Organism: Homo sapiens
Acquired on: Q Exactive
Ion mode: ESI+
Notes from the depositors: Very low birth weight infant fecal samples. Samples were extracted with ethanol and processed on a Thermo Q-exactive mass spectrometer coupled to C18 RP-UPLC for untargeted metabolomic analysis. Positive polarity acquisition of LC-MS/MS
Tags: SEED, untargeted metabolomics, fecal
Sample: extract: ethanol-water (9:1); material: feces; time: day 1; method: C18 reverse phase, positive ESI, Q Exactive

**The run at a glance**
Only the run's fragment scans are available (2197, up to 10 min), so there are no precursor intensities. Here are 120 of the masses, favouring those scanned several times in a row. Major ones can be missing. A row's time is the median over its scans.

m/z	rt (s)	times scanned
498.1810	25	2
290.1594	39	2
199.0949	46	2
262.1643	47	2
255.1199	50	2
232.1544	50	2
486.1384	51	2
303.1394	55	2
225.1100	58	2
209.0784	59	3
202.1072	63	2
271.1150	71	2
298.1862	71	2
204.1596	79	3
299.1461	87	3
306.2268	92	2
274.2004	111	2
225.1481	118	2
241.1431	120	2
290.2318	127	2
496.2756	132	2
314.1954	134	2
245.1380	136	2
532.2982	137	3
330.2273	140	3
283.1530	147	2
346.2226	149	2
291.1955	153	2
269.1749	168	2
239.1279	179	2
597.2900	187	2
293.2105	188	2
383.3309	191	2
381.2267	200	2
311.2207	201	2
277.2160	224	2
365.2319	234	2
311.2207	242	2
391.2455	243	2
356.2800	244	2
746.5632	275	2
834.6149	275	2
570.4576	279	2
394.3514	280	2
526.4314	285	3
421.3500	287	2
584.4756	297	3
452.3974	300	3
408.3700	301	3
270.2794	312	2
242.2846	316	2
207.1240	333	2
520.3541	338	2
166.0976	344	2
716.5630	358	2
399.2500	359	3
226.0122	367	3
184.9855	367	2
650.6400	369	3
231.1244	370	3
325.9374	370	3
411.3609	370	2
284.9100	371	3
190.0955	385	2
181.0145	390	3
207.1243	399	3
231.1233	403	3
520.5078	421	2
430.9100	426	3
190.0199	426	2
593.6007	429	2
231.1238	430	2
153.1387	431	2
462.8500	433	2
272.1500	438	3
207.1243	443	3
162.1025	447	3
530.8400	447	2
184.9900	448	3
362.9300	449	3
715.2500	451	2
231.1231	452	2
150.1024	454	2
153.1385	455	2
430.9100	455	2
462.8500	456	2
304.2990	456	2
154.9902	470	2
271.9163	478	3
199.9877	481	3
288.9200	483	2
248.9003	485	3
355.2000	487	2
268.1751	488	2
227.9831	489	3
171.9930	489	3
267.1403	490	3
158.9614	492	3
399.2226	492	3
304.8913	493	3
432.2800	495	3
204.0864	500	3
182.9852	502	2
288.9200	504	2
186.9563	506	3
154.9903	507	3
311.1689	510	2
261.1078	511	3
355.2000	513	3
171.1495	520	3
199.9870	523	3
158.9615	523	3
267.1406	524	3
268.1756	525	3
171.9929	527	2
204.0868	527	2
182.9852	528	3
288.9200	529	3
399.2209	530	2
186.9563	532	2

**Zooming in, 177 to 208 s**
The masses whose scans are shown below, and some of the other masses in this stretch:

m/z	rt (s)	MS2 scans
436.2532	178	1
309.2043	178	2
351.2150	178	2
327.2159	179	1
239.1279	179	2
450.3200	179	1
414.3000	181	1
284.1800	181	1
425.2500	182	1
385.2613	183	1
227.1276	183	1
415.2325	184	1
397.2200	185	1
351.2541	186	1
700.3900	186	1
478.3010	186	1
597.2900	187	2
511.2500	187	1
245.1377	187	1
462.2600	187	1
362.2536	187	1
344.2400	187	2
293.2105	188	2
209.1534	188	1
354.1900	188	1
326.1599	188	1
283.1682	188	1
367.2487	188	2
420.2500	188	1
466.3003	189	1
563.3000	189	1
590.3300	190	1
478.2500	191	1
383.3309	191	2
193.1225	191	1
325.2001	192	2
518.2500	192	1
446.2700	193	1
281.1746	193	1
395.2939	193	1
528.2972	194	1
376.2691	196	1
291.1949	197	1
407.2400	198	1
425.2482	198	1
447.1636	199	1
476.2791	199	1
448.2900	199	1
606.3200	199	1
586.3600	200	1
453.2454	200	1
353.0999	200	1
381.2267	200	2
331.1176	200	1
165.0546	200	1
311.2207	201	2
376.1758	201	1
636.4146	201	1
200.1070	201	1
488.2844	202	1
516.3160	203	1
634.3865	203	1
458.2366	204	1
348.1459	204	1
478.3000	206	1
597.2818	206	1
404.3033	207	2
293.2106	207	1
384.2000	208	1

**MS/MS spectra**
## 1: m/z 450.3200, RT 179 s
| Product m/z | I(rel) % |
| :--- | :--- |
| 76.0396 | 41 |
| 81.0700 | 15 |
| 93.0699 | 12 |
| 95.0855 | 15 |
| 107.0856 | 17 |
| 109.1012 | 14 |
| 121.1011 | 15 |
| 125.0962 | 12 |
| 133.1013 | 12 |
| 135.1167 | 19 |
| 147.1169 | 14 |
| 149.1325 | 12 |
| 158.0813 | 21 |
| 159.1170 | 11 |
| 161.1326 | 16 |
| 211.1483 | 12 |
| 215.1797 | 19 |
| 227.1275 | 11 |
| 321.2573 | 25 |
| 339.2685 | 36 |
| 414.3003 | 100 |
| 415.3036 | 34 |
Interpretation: Formula C26H43NO5, ion [M+H]+. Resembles Glycoursodeoxycholic acid (C12(C)CCC3C(C(O)CC4CC(O)CCC43C)C1CCC2C(C)CCC(=O)NCC(=O)O) but not peak for peak; possibly an isomer. Alternative with the same formula: glycodeoxycholic acid (CC(CCC(=O)NCC(=O)O)C1CCC2C3CCC4CC(O)CCC4(C)C3CC(O)C12C). Compound class: Lipids and lipid-like molecules / Steroids and steroid derivatives.
Peak formulas, by exact mass:
- 76.0396 C2H6NO2+
- 81.0700 C6H9+
- 93.0699 C7H9+
- 95.0855 C7H11+
- 107.0856 C8H11+
- 109.1012 C8H13+
- 121.1011 C9H13+
- 133.1013 C10H13+
- 135.1167 C10H15+
- 147.1169 C11H15+
- 149.1325 C11H17+
- 158.0813 C7H12NO3+
- 159.1170 C12H15+
- 161.1326 C12H17+
- 211.1483 C16H19+
- 215.1797 C16H23+
- 321.2573 C24H33+
- 339.2685 C24H35O+
- 414.3003 C26H40NO3+ (loss of 2 H2O)

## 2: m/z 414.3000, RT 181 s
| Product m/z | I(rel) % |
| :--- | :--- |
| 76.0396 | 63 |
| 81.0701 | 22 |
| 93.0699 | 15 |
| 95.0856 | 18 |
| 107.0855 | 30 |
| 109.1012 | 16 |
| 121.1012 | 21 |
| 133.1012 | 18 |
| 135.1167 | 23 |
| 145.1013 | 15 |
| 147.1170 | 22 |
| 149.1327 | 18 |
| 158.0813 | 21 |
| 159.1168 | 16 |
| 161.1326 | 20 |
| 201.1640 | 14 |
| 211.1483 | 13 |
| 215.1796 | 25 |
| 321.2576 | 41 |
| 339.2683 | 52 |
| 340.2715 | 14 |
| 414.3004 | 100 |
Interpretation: Appears at about the same time as scan 1, and the two masses fit one molecule, C26H43NO5, as [M+H]+ there and [M+H-2H2O]+ here. That would make the ion C26H40NO3+.
Peak formulas, by exact mass:
- 76.0396 C2H6NO2+
- 81.0701 C6H9+
- 93.0699 C7H9+
- 95.0856 C7H11+
- 107.0855 C8H11+
- 109.1012 C8H13+
- 121.1012 C9H13+
- 133.1012 C10H13+
- 135.1167 C10H15+
- 145.1013 C11H13+
- 147.1170 C11H15+
- 149.1327 C11H17+
- 158.0813 C7H12NO3+
- 159.1168 C12H15+
- 161.1326 C12H17+
- 201.1640 C15H21+
- 211.1483 C16H19+
- 215.1796 C16H23+
- 321.2576 C24H33+ (loss of C2H7NO3)
- 339.2683 C24H35O+ (loss of C2H5NO2)
- 414.3004 C26H40NO3+ (precursor)

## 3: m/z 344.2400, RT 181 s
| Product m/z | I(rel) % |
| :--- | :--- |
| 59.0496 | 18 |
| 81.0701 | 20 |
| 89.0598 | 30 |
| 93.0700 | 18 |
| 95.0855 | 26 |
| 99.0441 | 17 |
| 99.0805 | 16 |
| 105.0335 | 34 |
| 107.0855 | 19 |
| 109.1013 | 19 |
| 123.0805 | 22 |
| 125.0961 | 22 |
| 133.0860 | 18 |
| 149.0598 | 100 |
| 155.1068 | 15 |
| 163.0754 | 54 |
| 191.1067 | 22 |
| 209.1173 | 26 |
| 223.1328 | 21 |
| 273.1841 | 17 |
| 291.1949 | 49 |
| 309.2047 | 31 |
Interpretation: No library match. Formula: undetermined. Neutral losses: H2O + NH3 to 309.2047. Low-mass fragments fit 109.1013 C8H13+, 107.0855 C8H11+, 95.0855 C7H11+, 93.0700 C7H9+, 89.0598 C4H9O2+, 81.0701 C6H9+, 59.0496 C3H7O+.

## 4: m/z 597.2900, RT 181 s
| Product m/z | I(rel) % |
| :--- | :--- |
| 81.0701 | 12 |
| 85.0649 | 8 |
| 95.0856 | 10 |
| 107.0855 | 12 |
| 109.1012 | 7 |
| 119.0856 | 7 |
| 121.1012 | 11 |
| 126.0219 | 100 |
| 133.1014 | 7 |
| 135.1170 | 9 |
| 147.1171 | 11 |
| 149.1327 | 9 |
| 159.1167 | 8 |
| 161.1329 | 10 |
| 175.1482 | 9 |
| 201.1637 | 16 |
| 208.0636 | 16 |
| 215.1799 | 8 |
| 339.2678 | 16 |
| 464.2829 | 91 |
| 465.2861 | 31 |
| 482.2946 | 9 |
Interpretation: [M+NH4]+ of C26H45NO9S2; probably Taurochenodeoxycholic acid 3-sulfate, CC(CCC(=O)NCCS(=O)(=O)O)C1CCC2C3C(O)CC4CC(OS(=O)(=O)O)CCC4(C)C3CCC12C or a near isomer. (p = 0.89). Likely class: Steroids and steroid derivatives.
Peak formulas, by exact mass:
- 81.0701 C6H9+
- 85.0649 C5H9O+
- 95.0856 C7H11+
- 107.0855 C8H11+
- 109.1012 C8H13+
- 119.0856 C9H11+
- 121.1012 C9H13+
- 126.0219 C2H8NO3S+
- 133.1014 C10H13+
- 135.1170 C10H15+
- 147.1171 C11H15+
- 149.1327 C11H17+
- 159.1167 C12H15+
- 161.1329 C12H17+
- 175.1482 C13H19+
- 201.1637 C15H21+
- 208.0636 C7H14NO4S+
- 215.1799 C16H23+
- 339.2678 C24H35O+
- 464.2829 C22H42NO9+
- 482.2946 C23H48NO5S2+
Candidates for C26H45NO9S2 [M+NH4]+, with the chance of each:
- 38% Taurochenodeoxycholic acid 3-sulfate, CC(CCC(=O)NCCS(=O)(=O)O)C1CCC2C3C(O)CC4CC(OS(=O)(=O)O)CCC4(C)C3CCC12C
- 12% Taurochenodeoxycholic acid 7-sulfate, CC(CCC(=O)NCCS(=O)(=O)O)C1CCC2C3C(OS(=O)(=O)O)CC4CC(O)CCC4(C)C3CCC12C
- 9% taurodeoxycholic acid 3-sulfate, CC(CCC(=O)NCCS(=O)(=O)O)C1CCC2C3CCC4CC(OS(=O)(=O)O)CCC4(C)C3CC(O)C12C
- 41% none of these

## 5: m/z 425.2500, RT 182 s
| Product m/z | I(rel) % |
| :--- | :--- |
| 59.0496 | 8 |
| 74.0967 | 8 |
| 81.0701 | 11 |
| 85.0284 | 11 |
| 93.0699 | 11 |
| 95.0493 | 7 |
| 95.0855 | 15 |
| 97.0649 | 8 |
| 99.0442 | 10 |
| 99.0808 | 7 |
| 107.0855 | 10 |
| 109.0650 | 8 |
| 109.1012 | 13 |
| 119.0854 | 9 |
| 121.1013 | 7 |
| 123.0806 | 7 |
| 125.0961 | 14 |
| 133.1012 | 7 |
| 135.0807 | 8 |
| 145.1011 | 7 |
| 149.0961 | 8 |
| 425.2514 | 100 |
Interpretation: Best ion formula, uncertain: C21H38NaO7+. This ion alone may not settle the call. (p = 0.61).
Peak formulas, by exact mass:
- 59.0496 C3H7O+
- 81.0701 C6H9+
- 85.0284 C4H5O2+
- 93.0699 C7H9+
- 95.0493 C6H7O+
- 95.0855 C7H11+
- 97.0649 C6H9O+
- 99.0442 C5H7O2+
- 99.0808 C6H11O+
- 107.0855 C8H11+
- 109.0650 C7H9O+
- 109.1012 C8H13+
- 119.0854 C9H11+
- 121.1013 C9H13+
- 123.0806 C8H11O+
- 125.0961 C8H13O+
- 133.1012 C10H13+
- 135.0807 C9H11O+
- 145.1011 C11H13+
- 149.0961 C10H13O+
- 425.2514 C21H38NaO7+ (precursor)

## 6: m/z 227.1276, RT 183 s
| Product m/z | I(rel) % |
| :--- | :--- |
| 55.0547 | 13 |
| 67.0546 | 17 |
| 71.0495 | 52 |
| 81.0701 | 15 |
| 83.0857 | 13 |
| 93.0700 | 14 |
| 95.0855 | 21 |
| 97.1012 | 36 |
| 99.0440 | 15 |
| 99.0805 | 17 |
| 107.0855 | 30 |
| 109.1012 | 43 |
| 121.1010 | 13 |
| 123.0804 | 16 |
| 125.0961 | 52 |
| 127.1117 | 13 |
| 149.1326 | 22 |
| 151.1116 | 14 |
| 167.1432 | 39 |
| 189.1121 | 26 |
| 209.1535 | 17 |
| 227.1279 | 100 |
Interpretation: Ion formula C12H19O4+; adduct and structure open. Possibly formed in the source. (p = 0.99).
Peak formulas, by exact mass:
- 55.0547 C4H7+
- 67.0546 C5H7+
- 71.0495 C4H7O+
- 81.0701 C6H9+
- 83.0857 C6H11+
- 93.0700 C7H9+
- 95.0855 C7H11+
- 97.1012 C7H13+
- 99.0440 C5H7O2+
- 99.0805 C6H11O+
- 107.0855 C8H11+
- 109.1012 C8H13+
- 121.1010 C9H13+
- 123.0804 C8H11O+
- 125.0961 C8H13O+
- 127.1117 C8H15O+
- 149.1326 C11H17+ (loss of CH2O4)
- 151.1116 C10H15O+ (loss of C2H4O3)
- 189.1121 C9H17O4+ (loss of C3H2)
- 227.1279 C12H19O4+ (precursor)

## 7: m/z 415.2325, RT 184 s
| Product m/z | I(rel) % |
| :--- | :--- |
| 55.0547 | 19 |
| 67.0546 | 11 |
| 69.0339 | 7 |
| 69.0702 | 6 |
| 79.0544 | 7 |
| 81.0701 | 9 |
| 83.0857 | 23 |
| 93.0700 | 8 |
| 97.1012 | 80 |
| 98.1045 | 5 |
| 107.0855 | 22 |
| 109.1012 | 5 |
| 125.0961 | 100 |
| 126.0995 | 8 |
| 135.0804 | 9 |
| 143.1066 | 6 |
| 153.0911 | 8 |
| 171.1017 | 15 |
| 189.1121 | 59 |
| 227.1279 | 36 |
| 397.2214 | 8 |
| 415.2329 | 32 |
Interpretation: Ion formula C21H35O8+; adduct and structure open. (p = 0.94).
Peak formulas, by exact mass:
- 55.0547 C4H7+
- 67.0546 C5H7+
- 69.0339 C4H5O+
- 69.0702 C5H9+
- 79.0544 C6H7+
- 81.0701 C6H9+
- 83.0857 C6H11+
- 93.0700 C7H9+
- 97.1012 C7H13+
- 107.0855 C8H11+
- 109.1012 C8H13+
- 125.0961 C8H13O+
- 135.0804 C9H11O+
- 143.1066 C8H15O2+
- 153.0911 C9H13O2+
- 171.1017 C9H15O3+
- 189.1121 C9H17O4+
- 227.1279 C12H19O4+
- 397.2214 C21H33O7+ (loss of H2O)
- 415.2329 C21H35O8+ (precursor)

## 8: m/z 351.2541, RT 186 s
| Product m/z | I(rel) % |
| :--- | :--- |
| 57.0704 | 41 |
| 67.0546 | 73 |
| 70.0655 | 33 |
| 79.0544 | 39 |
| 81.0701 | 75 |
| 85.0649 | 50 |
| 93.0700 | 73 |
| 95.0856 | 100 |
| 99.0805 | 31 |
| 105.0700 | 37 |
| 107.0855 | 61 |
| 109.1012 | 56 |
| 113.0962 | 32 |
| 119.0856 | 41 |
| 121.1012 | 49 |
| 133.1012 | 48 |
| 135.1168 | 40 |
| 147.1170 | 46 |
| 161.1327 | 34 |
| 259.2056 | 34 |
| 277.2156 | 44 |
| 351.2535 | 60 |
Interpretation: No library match. Formula: undetermined. Low-mass fragments fit 161.1327 C12H17+, 147.1170 C11H15+, 135.1168 C10H15+, 133.1012 C10H13+, 121.1012 C9H13+, 119.0856 C9H11+, 109.1012 C8H13+, 107.0855 C8H11+, 105.0700 C8H9+, 95.0856 C7H11+, 93.0700 C7H9+, 81.0701 C6H9+, 79.0544 C6H7+, 70.0655 C4H8N+, 67.0546 C5H7+, 57.0704 C4H9+.

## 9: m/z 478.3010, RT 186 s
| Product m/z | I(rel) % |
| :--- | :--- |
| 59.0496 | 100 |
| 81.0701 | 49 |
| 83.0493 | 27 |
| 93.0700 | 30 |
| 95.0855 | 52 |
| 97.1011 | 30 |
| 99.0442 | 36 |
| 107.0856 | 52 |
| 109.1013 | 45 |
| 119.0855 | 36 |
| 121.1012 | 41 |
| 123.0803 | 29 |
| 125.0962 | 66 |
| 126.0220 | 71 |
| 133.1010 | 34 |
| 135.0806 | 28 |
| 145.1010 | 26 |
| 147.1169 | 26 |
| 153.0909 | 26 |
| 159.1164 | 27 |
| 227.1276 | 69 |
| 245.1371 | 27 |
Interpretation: Likely formula C23H40O9 ([M+NH4]+, ion C23H44NO9+). (p = 0.83).
Peak formulas, by exact mass:
- 59.0496 C3H7O+
- 81.0701 C6H9+
- 83.0493 C5H7O+
- 93.0700 C7H9+
- 95.0855 C7H11+
- 97.1011 C7H13+
- 99.0442 C5H7O2+
- 107.0856 C8H11+
- 109.1013 C8H13+
- 119.0855 C9H11+
- 121.1012 C9H13+
- 123.0803 C8H11O+
- 125.0962 C8H13O+
- 133.1010 C10H13+
- 135.0806 C9H11O+
- 145.1010 C11H13+
- 147.1169 C11H15+
- 153.0909 C9H13O2+
- 159.1164 C12H15+
- 227.1276 C12H19O4+
- 245.1371 C12H21O5+

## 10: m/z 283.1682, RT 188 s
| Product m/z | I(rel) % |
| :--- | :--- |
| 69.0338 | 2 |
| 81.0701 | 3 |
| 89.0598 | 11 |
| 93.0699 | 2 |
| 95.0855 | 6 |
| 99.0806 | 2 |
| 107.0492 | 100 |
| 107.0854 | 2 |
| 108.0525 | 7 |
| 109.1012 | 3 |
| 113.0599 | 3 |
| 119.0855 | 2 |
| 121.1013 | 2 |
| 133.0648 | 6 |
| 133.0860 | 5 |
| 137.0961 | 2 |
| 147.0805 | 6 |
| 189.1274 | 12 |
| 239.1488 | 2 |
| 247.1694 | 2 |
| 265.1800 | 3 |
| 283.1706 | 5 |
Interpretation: Ion formula C19H23O2+; adduct and structure open. (p = 0.99).
Peak formulas, by exact mass:
- 95.0855 C7H11+
- 107.0492 C7H7O+
- 133.0648 C9H9O+
- 147.0805 C10H11O+
- 189.1274 C13H17O+ (loss of C6H6O)
- 283.1706 C19H23O2+ (precursor)

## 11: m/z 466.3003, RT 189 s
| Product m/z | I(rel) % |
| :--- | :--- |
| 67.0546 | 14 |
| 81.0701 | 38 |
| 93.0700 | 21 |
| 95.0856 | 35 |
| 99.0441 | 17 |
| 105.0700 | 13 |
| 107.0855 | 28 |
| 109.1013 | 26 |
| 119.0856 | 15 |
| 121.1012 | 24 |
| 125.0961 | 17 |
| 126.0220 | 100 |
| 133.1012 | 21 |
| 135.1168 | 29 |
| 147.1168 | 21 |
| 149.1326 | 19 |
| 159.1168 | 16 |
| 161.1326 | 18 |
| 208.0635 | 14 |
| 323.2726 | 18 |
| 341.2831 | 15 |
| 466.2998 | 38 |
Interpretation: Putatively Taurolithocholic acid (C26H45NO5S, [M+H-H2O]+): CC(CCC(O)=NCCS(=O)(=O)O)C1CCC2C3CCC4CC(O)CCC4(C)C3CCC12C Alternative with the same formula: (((7b)-7-hydroxy-24-oxocholan-24-yl)amino)ethanesulfonic acid (CC(CCC(=O)NCCS(=O)(=O)O)C1CCC2C3C(O)CC4CCCCC4(C)C3CCC12C). (Lipids and lipid-like molecules > Steroids and steroid derivatives).
Peak formulas, by exact mass:
- 67.0546 C5H7+
- 81.0701 C6H9+
- 93.0700 C7H9+
- 95.0856 C7H11+
- 105.0700 C8H9+
- 107.0855 C8H11+
- 109.1013 C8H13+
- 119.0856 C9H11+
- 121.1012 C9H13+
- 126.0220 C2H8NO3S+
- 133.1012 C10H13+
- 135.1168 C10H15+
- 147.1168 C11H15+
- 149.1326 C11H17+
- 159.1168 C12H15+
- 161.1326 C12H17+
- 208.0635 C7H14NO4S+
- 323.2726 C24H35+
- 341.2831 C24H37O+
- 466.2998 C26H44NO4S+ (precursor)

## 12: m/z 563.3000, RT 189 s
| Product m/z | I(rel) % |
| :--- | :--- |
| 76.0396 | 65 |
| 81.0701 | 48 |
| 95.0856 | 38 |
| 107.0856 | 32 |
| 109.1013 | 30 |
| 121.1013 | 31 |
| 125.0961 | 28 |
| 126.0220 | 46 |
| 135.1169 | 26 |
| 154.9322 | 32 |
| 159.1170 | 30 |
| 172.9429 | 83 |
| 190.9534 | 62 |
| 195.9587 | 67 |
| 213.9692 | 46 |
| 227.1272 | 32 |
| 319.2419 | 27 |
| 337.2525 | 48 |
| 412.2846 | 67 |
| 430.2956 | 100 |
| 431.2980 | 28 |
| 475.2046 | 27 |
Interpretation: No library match. Formula: undetermined. Low-mass fragments fit 159.1170 C12H15+, 135.1169 C10H15+, 121.1013 C9H13+, 109.1013 C8H13+, 107.0856 C8H11+, 95.0856 C7H11+, 81.0701 C6H9+, 76.0396 C2H6NO2+.

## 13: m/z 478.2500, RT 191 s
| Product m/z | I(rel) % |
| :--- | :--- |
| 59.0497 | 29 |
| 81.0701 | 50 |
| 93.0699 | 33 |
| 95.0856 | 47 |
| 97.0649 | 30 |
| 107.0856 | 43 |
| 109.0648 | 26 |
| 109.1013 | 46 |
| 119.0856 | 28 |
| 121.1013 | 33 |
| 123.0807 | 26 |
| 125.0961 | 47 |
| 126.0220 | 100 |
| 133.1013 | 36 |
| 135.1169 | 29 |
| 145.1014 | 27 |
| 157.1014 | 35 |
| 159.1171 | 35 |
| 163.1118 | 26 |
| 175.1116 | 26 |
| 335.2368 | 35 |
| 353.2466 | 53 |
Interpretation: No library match. Formula: undetermined. Low-mass fragments fit 159.1171 C12H15+, 157.1014 C12H13+, 145.1014 C11H13+, 135.1169 C10H15+, 133.1013 C10H13+, 121.1013 C9H13+, 119.0856 C9H11+, 109.1013 C8H13+, 107.0856 C8H11+, 95.0856 C7H11+, 93.0699 C7H9+, 81.0701 C6H9+, 59.0497 C3H7O+.

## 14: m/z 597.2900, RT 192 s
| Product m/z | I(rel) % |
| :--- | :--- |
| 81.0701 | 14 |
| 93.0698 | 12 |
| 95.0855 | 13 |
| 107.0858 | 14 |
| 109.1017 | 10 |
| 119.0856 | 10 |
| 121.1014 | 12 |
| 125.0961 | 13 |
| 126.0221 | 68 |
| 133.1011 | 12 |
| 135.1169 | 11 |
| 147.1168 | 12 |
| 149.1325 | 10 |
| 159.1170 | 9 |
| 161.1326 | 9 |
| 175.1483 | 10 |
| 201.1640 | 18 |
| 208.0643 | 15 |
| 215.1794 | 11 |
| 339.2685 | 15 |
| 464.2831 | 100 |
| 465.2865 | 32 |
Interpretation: [M+NH4]+ of C26H45NO9S2; probably Taurochenodeoxycholic acid 3-sulfate, CC(CCC(=O)NCCS(=O)(=O)O)C1CCC2C3C(O)CC4CC(OS(=O)(=O)O)CCC4(C)C3CCC12C or a near isomer. (p = 0.87). Likely class: Steroids and steroid derivatives.
Peak formulas, by exact mass:
- 81.0701 C6H9+
- 93.0698 C7H9+
- 95.0855 C7H11+
- 107.0858 C8H11+
- 109.1017 C8H13+
- 119.0856 C9H11+
- 121.1014 C9H13+
- 125.0961 C8H13O+
- 126.0221 C2H8NO3S+
- 133.1011 C10H13+
- 135.1169 C10H15+
- 147.1168 C11H15+
- 149.1325 C11H17+
- 159.1170 C12H15+
- 161.1326 C12H17+
- 175.1483 C13H19+
- 201.1640 C15H21+
- 208.0643 C7H14NO4S+
- 215.1794 C16H23+
- 339.2685 C24H35O+
- 464.2831 C22H42NO9+
Candidates for C26H45NO9S2 [M+NH4]+, with the chance of each:
- 37% Taurochenodeoxycholic acid 3-sulfate, CC(CCC(=O)NCCS(=O)(=O)O)C1CCC2C3C(O)CC4CC(OS(=O)(=O)O)CCC4(C)C3CCC12C
- 12% Taurochenodeoxycholic acid 7-sulfate, CC(CCC(=O)NCCS(=O)(=O)O)C1CCC2C3C(OS(=O)(=O)O)CC4CC(O)CCC4(C)C3CCC12C
- 9% taurodeoxycholic acid 3-sulfate, CC(CCC(=O)NCCS(=O)(=O)O)C1CCC2C3CCC4CC(OS(=O)(=O)O)CCC4(C)C3CC(O)C12C
- 42% none of these

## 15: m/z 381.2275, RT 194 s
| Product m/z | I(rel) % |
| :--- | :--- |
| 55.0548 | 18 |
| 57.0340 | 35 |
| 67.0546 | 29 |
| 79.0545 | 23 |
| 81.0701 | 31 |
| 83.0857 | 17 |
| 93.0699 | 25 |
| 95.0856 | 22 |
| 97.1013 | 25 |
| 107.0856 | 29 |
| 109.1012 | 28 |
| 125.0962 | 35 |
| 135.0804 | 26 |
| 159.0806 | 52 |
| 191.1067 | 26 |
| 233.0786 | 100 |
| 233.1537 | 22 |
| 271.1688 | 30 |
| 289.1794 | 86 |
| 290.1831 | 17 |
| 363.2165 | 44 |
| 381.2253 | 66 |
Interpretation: Ion formula C21H33O6+; adduct and structure open. (p = 0.99).
Peak formulas, by exact mass:
- 55.0548 C4H7+
- 57.0340 C3H5O+
- 67.0546 C5H7+
- 79.0545 C6H7+
- 81.0701 C6H9+
- 83.0857 C6H11+
- 93.0699 C7H9+
- 95.0856 C7H11+
- 97.1013 C7H13+
- 107.0856 C8H11+
- 109.1012 C8H13+
- 125.0962 C8H13O+
- 135.0804 C9H11O+
- 159.0806 C11H11O+
- 191.1067 C12H15O2+
- 233.1537 C15H21O2+
- 271.1688 C18H23O2+
- 289.1794 C18H25O3+ (loss of C3H8O3)
- 363.2165 C21H31O5+ (loss of H2O)
- 381.2253 C21H33O6+ (precursor)

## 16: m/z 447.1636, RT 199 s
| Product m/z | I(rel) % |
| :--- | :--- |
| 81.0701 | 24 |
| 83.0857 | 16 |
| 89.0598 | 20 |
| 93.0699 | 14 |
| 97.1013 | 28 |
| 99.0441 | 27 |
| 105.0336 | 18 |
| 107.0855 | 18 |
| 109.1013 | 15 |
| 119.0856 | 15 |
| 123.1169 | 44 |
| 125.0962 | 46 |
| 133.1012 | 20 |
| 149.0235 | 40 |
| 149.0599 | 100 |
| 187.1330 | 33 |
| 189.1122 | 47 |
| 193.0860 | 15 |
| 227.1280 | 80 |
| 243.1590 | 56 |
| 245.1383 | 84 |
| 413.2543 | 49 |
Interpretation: Best ion formula, uncertain: C23H27O9+. This ion alone may not settle the call. (p = 0.86).
Peak formulas, by exact mass:
- 81.0701 C6H9+
- 83.0857 C6H11+
- 89.0598 C4H9O2+
- 93.0699 C7H9+
- 97.1013 C7H13+
- 99.0441 C5H7O2+
- 105.0336 C7H5O+
- 107.0855 C8H11+
- 109.1013 C8H13+
- 119.0856 C9H11+
- 123.1169 C9H15+
- 125.0962 C8H13O+
- 133.1012 C10H13+
- 149.0235 C8H5O3+
- 149.0599 C9H9O2+
- 187.1330 C10H19O3+
- 189.1122 C9H17O4+
- 193.0860 C11H13O3+
- 227.1280 C12H19O4+
- 245.1383 C12H21O5+

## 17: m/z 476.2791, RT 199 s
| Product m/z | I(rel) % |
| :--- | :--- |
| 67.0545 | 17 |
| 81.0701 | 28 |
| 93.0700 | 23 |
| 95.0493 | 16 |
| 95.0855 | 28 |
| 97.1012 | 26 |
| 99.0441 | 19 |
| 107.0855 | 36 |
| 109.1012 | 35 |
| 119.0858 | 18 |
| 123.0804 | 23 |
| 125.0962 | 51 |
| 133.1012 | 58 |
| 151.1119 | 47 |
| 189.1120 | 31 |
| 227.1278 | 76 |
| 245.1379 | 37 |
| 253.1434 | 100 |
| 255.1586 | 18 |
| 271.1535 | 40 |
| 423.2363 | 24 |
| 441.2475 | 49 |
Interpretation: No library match. Formula: undetermined. Low-mass fragments fit 133.1012 C10H13+, 119.0858 C9H11+, 109.1012 C8H13+, 107.0855 C8H11+, 97.1012 C7H13+, 95.0855 C7H11+, 93.0700 C7H9+, 81.0701 C6H9+, 67.0545 C5H7+.

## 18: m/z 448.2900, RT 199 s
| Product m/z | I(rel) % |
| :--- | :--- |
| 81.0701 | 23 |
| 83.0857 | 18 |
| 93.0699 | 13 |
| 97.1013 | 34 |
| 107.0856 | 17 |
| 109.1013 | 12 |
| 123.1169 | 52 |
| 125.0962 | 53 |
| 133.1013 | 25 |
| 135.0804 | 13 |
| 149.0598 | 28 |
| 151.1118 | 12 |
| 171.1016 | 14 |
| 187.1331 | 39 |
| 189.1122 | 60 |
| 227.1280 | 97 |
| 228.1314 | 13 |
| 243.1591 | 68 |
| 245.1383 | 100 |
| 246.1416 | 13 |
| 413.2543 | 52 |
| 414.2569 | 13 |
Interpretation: Best ion formula, uncertain: C22H42NO8+.
Peak formulas, by exact mass:
- 81.0701 C6H9+
- 83.0857 C6H11+
- 93.0699 C7H9+
- 97.1013 C7H13+
- 107.0856 C8H11+
- 109.1013 C8H13+
- 123.1169 C9H15+
- 125.0962 C8H13O+
- 133.1013 C10H13+
- 135.0804 C9H11O+
- 149.0598 C9H9O2+
- 151.1118 C10H15O+
- 171.1016 C9H15O3+
- 187.1331 C10H19O3+
- 189.1122 C9H17O4+
- 227.1280 C12H19O4+
- 243.1591 C13H23O4+
- 245.1383 C12H21O5+
- 413.2543 C22H37O7+ (loss of H2O + NH3)

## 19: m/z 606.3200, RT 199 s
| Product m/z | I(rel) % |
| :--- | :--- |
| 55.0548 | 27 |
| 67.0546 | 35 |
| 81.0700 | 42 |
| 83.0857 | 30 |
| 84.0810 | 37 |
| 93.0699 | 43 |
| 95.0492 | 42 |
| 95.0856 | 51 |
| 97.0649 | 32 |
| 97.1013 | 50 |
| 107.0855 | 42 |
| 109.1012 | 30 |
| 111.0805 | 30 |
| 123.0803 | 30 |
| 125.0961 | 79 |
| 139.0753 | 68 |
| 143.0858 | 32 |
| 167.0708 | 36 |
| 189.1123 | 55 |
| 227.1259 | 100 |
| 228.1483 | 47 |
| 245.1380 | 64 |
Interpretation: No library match. Formula: undetermined. Low-mass fragments fit 143.0858 C11H11+, 109.1012 C8H13+, 107.0855 C8H11+, 97.1013 C7H13+, 95.0856 C7H11+, 93.0699 C7H9+, 84.0810 C5H10N+, 83.0857 C6H11+, 81.0700 C6H9+, 67.0546 C5H7+, 55.0548 C4H7+.

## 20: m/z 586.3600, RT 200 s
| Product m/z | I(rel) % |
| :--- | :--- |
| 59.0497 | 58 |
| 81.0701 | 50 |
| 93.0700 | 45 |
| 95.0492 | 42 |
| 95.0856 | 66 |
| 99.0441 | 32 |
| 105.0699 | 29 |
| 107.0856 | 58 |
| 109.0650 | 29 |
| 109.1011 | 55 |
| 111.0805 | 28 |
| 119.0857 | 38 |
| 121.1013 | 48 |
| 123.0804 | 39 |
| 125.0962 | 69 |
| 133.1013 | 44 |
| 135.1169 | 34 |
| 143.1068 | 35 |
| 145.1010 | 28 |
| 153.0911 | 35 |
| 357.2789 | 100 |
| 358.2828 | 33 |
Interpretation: Likely formula C30H48O10 ([M+NH4]+, ion C30H52NO10+). A better scan would help confirm this. (p = 0.74).
Peak formulas, by exact mass:
- 59.0497 C3H7O+
- 81.0701 C6H9+
- 93.0700 C7H9+
- 95.0492 C6H7O+
- 95.0856 C7H11+
- 99.0441 C5H7O2+
- 105.0699 C8H9+
- 107.0856 C8H11+
- 109.0650 C7H9O+
- 109.1011 C8H13+
- 111.0805 C7H11O+
- 119.0857 C9H11+
- 121.1013 C9H13+
- 123.0804 C8H11O+
- 125.0962 C8H13O+
- 133.1013 C10H13+
- 135.1169 C10H15+
- 143.1068 C8H15O2+
- 145.1010 C11H13+
- 153.0911 C9H13O2+
- 357.2789 C24H37O2+
Candidates for C30H48O10 [M+NH4]+, with the chance of each:
- 10% CC(CCC(=O)O)C1CCC2C3C(O)CC4CC(OC5OC(C(=O)O)C(O)C(O)C5O)CCC4(C)C3CCC12C
- 8% chenodeoxycholoyl-24-O-(beta-glucuronate), CC(CCC(=O)OC1OC(C(=O)O)C(O)C(O)C1O)C1CCC2C3C(O)CC4CC(O)CCC4(C)C3CCC12C
- 4% hyodeoxycholate 6-O-(beta-glucuronate), CC(CCC(=O)O)C1CCC2C3CC(OC4OC(C(=O)O)C(O)C(O)C4O)C4CC(O)CCC4(C)C3CCC12C
- 3% deoxycholic acid 3-glucuronide, CC(CCC(=O)O)C1CCC2C3CCC4CC(OC5OC(C(=O)O)C(O)C(O)C5O)CCC4(C)C3CC(O)C12C
- 75% none of these

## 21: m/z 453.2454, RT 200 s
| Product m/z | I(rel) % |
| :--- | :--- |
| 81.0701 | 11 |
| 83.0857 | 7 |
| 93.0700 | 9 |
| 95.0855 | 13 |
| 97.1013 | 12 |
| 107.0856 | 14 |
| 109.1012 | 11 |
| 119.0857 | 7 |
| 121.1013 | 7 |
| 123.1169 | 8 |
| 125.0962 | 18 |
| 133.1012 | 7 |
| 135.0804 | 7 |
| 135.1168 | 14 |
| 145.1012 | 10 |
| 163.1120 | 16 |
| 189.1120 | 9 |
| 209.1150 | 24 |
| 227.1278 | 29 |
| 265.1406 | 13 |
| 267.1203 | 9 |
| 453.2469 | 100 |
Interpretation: Best ion formula, uncertain: C24H37O8+. This ion alone may not settle the call. (p = 0.74).
Peak formulas, by exact mass:
- 81.0701 C6H9+
- 83.0857 C6H11+
- 93.0700 C7H9+
- 95.0855 C7H11+
- 97.1013 C7H13+
- 107.0856 C8H11+
- 109.1012 C8H13+
- 119.0857 C9H11+
- 121.1013 C9H13+
- 123.1169 C9H15+
- 125.0962 C8H13O+
- 133.1012 C10H13+
- 135.0804 C9H11O+
- 135.1168 C10H15+
- 145.1012 C11H13+
- 163.1120 C11H15O+
- 189.1120 C9H17O4+
- 227.1278 C12H19O4+
- 453.2469 C24H37O8+ (precursor)

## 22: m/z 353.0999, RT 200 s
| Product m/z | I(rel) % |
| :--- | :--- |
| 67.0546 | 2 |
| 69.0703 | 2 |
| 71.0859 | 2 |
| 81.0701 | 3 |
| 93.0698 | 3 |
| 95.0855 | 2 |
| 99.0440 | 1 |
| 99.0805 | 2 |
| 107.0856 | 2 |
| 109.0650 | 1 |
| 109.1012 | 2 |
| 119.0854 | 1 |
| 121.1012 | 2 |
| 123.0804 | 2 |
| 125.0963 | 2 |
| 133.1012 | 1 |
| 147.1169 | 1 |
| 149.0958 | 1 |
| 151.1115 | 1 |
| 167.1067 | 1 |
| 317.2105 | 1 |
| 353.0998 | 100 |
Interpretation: Best ion formula, uncertain: C18H18NaO6+. (p = 0.63).
Peak formulas, by exact mass:
- 67.0546 C5H7+
- 69.0703 C5H9+
- 71.0859 C5H11+
- 81.0701 C6H9+
- 93.0698 C7H9+
- 95.0855 C7H11+
- 99.0440 C5H7O2+
- 99.0805 C6H11O+
- 107.0856 C8H11+
- 109.0650 C7H9O+
- 109.1012 C8H13+
- 119.0854 C9H11+
- 121.1012 C9H13+
- 123.0804 C8H11O+
- 125.0963 C8H13O+
- 133.1012 C10H13+
- 147.1169 C11H15+
- 149.0958 C10H13O+
- 151.1115 C10H15O+
- 167.1067 C10H15O2+
- 353.0998 C18H18NaO6+ (precursor)

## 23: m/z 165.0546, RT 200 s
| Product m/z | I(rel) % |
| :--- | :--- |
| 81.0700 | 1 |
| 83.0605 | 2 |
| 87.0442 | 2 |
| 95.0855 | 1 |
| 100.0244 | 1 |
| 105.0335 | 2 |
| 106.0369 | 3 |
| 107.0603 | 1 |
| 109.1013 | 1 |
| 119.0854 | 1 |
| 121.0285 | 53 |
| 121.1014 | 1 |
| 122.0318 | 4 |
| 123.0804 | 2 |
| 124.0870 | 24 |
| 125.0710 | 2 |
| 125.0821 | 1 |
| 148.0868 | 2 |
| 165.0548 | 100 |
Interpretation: Best ion formula, uncertain: C9H9O3+. (p = 0.67).
Peak formulas, by exact mass:
- 121.0285 C7H5O2+ (loss of C2H4O)
- 165.0548 C9H9O3+ (precursor)

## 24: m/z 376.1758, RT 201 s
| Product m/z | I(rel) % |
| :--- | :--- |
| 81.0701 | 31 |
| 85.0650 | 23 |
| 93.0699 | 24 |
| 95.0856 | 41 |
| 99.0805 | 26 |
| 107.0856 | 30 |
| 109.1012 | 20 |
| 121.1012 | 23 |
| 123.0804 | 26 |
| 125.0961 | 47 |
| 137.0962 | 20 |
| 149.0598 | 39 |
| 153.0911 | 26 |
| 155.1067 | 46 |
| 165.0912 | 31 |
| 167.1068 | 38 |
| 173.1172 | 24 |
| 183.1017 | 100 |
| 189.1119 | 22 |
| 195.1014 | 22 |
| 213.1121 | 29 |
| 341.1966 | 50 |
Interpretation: Best ion formula, uncertain: C20H26NO6+. A better scan would help confirm this. (p = 0.79).
Peak formulas, by exact mass:
- 81.0701 C6H9+
- 85.0650 C5H9O+
- 93.0699 C7H9+
- 95.0856 C7H11+
- 99.0805 C6H11O+
- 107.0856 C8H11+
- 109.1012 C8H13+
- 121.1012 C9H13+
- 123.0804 C8H11O+
- 125.0961 C8H13O+
- 137.0962 C9H13O+
- 149.0598 C9H9O2+
- 153.0911 C9H13O2+
- 155.1067 C9H15O2+
- 165.0912 C10H13O2+
- 167.1068 C10H15O2+
- 173.1172 C9H17O3+
- 183.1017 C10H15O3+
- 189.1119 C9H17O4+
- 195.1014 C11H15O3+
- 213.1121 C11H17O4+

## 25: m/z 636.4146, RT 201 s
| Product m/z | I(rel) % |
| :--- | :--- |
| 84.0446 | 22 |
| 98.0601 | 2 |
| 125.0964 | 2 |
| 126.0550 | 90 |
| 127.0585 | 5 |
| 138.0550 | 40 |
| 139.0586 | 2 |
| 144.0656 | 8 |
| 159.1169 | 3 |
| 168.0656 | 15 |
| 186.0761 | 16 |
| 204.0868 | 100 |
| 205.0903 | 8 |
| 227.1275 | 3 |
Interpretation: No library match. Formula: undetermined. Low-mass fragments fit 144.0656 C6H10NO3+, 84.0446 C4H6NO+.

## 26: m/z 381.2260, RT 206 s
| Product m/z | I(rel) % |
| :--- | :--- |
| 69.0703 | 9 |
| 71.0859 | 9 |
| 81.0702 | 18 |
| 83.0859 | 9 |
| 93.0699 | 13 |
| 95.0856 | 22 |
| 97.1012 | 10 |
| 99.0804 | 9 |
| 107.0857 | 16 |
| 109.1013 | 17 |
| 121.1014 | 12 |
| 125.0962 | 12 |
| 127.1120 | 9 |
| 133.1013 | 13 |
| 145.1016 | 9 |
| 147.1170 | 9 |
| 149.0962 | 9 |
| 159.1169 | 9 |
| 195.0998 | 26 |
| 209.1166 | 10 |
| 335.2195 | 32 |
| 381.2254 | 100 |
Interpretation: Best ion formula, uncertain: C21H33O6+. A better scan would help confirm this. (p = 0.83).
Peak formulas, by exact mass:
- 69.0703 C5H9+
- 71.0859 C5H11+
- 81.0702 C6H9+
- 83.0859 C6H11+
- 93.0699 C7H9+
- 95.0856 C7H11+
- 97.1012 C7H13+
- 99.0804 C6H11O+
- 107.0857 C8H11+
- 109.1013 C8H13+
- 121.1014 C9H13+
- 125.0962 C8H13O+
- 127.1120 C8H15O+
- 133.1013 C10H13+
- 145.1016 C11H13+
- 147.1170 C11H15+
- 149.0962 C10H13O+
- 159.1169 C12H15+
- 209.1166 C12H17O3+
- 335.2195 C20H31O4+ (loss of CH2O2)
- 381.2254 C21H33O6+ (precursor)

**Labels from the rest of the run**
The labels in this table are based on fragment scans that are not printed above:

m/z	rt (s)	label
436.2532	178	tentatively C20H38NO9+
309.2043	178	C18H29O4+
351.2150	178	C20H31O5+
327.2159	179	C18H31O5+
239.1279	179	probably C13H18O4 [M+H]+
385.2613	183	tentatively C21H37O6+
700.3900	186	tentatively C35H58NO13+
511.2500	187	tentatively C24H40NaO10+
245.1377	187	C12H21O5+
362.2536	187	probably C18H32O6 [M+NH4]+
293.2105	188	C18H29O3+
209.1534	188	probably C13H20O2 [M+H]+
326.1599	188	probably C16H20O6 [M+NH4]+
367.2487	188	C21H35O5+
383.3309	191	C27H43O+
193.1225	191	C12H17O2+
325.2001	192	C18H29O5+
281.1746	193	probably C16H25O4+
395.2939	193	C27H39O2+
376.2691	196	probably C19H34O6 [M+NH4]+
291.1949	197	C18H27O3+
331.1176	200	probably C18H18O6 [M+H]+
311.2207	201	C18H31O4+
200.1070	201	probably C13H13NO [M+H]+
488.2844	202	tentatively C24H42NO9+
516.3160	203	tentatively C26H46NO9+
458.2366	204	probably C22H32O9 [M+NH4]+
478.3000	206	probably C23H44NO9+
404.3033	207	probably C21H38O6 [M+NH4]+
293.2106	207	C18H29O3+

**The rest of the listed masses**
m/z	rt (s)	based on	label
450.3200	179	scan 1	tentatively Glycoursodeoxycholic acid or an isomer, C26H43NO5 [M+H]+
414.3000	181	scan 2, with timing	probably [M+H-2H2O]+ of the molecule that gives 450.3200 (tentatively Glycoursodeoxycholic acid or an isomer)
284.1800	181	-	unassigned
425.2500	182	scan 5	tentatively C21H38NaO7+
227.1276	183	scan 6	C12H19O4+
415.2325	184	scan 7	C21H35O8+
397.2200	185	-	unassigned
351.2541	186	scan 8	unassigned
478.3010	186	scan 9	probably C23H40O9 [M+NH4]+
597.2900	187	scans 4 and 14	likely Taurochenodeoxycholic acid 3-sulfate or an isomer, C26H45NO9S2 [M+NH4]+
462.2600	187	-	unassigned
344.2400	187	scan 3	unassigned
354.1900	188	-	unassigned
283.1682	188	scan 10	C19H23O2+
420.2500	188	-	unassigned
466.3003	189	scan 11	putatively Taurolithocholic acid or an isomer, C26H45NO5S [M+H-H2O]+
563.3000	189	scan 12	unassigned
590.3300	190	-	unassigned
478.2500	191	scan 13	unassigned
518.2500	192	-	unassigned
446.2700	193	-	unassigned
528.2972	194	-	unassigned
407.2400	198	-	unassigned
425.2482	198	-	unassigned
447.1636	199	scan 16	tentatively C23H27O9+
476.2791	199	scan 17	unassigned
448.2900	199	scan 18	tentatively C22H42NO8+
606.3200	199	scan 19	unassigned
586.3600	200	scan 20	probably C30H48O10 [M+NH4]+
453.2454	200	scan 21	tentatively C24H37O8+
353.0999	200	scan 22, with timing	probably [M+Na]+ of the molecule that gives 331.1176 (C18H18O6)
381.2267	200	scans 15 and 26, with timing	C21H33O6+, though it may just be [M+Na]+ of the molecule that gives 376.2691 (C19H34O6)
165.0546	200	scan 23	tentatively C9H9O3+
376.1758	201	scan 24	tentatively C20H26NO6+
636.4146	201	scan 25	unassigned
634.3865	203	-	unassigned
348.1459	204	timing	probably [M+NH4]+ of the molecule that gives 331.1176 (C18H18O6)
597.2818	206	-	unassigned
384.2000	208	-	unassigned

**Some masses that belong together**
- At 179 s, 2 masses probably come from one molecule, tentatively Glycoursodeoxycholic acid or an isomer (C26H43NO5): 450.3200 [M+H]+ and 414.3000 [M+H-2H2O]+.
- At 200 s, 3 masses probably come from one molecule, C18H18O6: 331.1176 [M+H]+, 353.0999 [M+Na]+ and 348.1459 [M+NH4]+.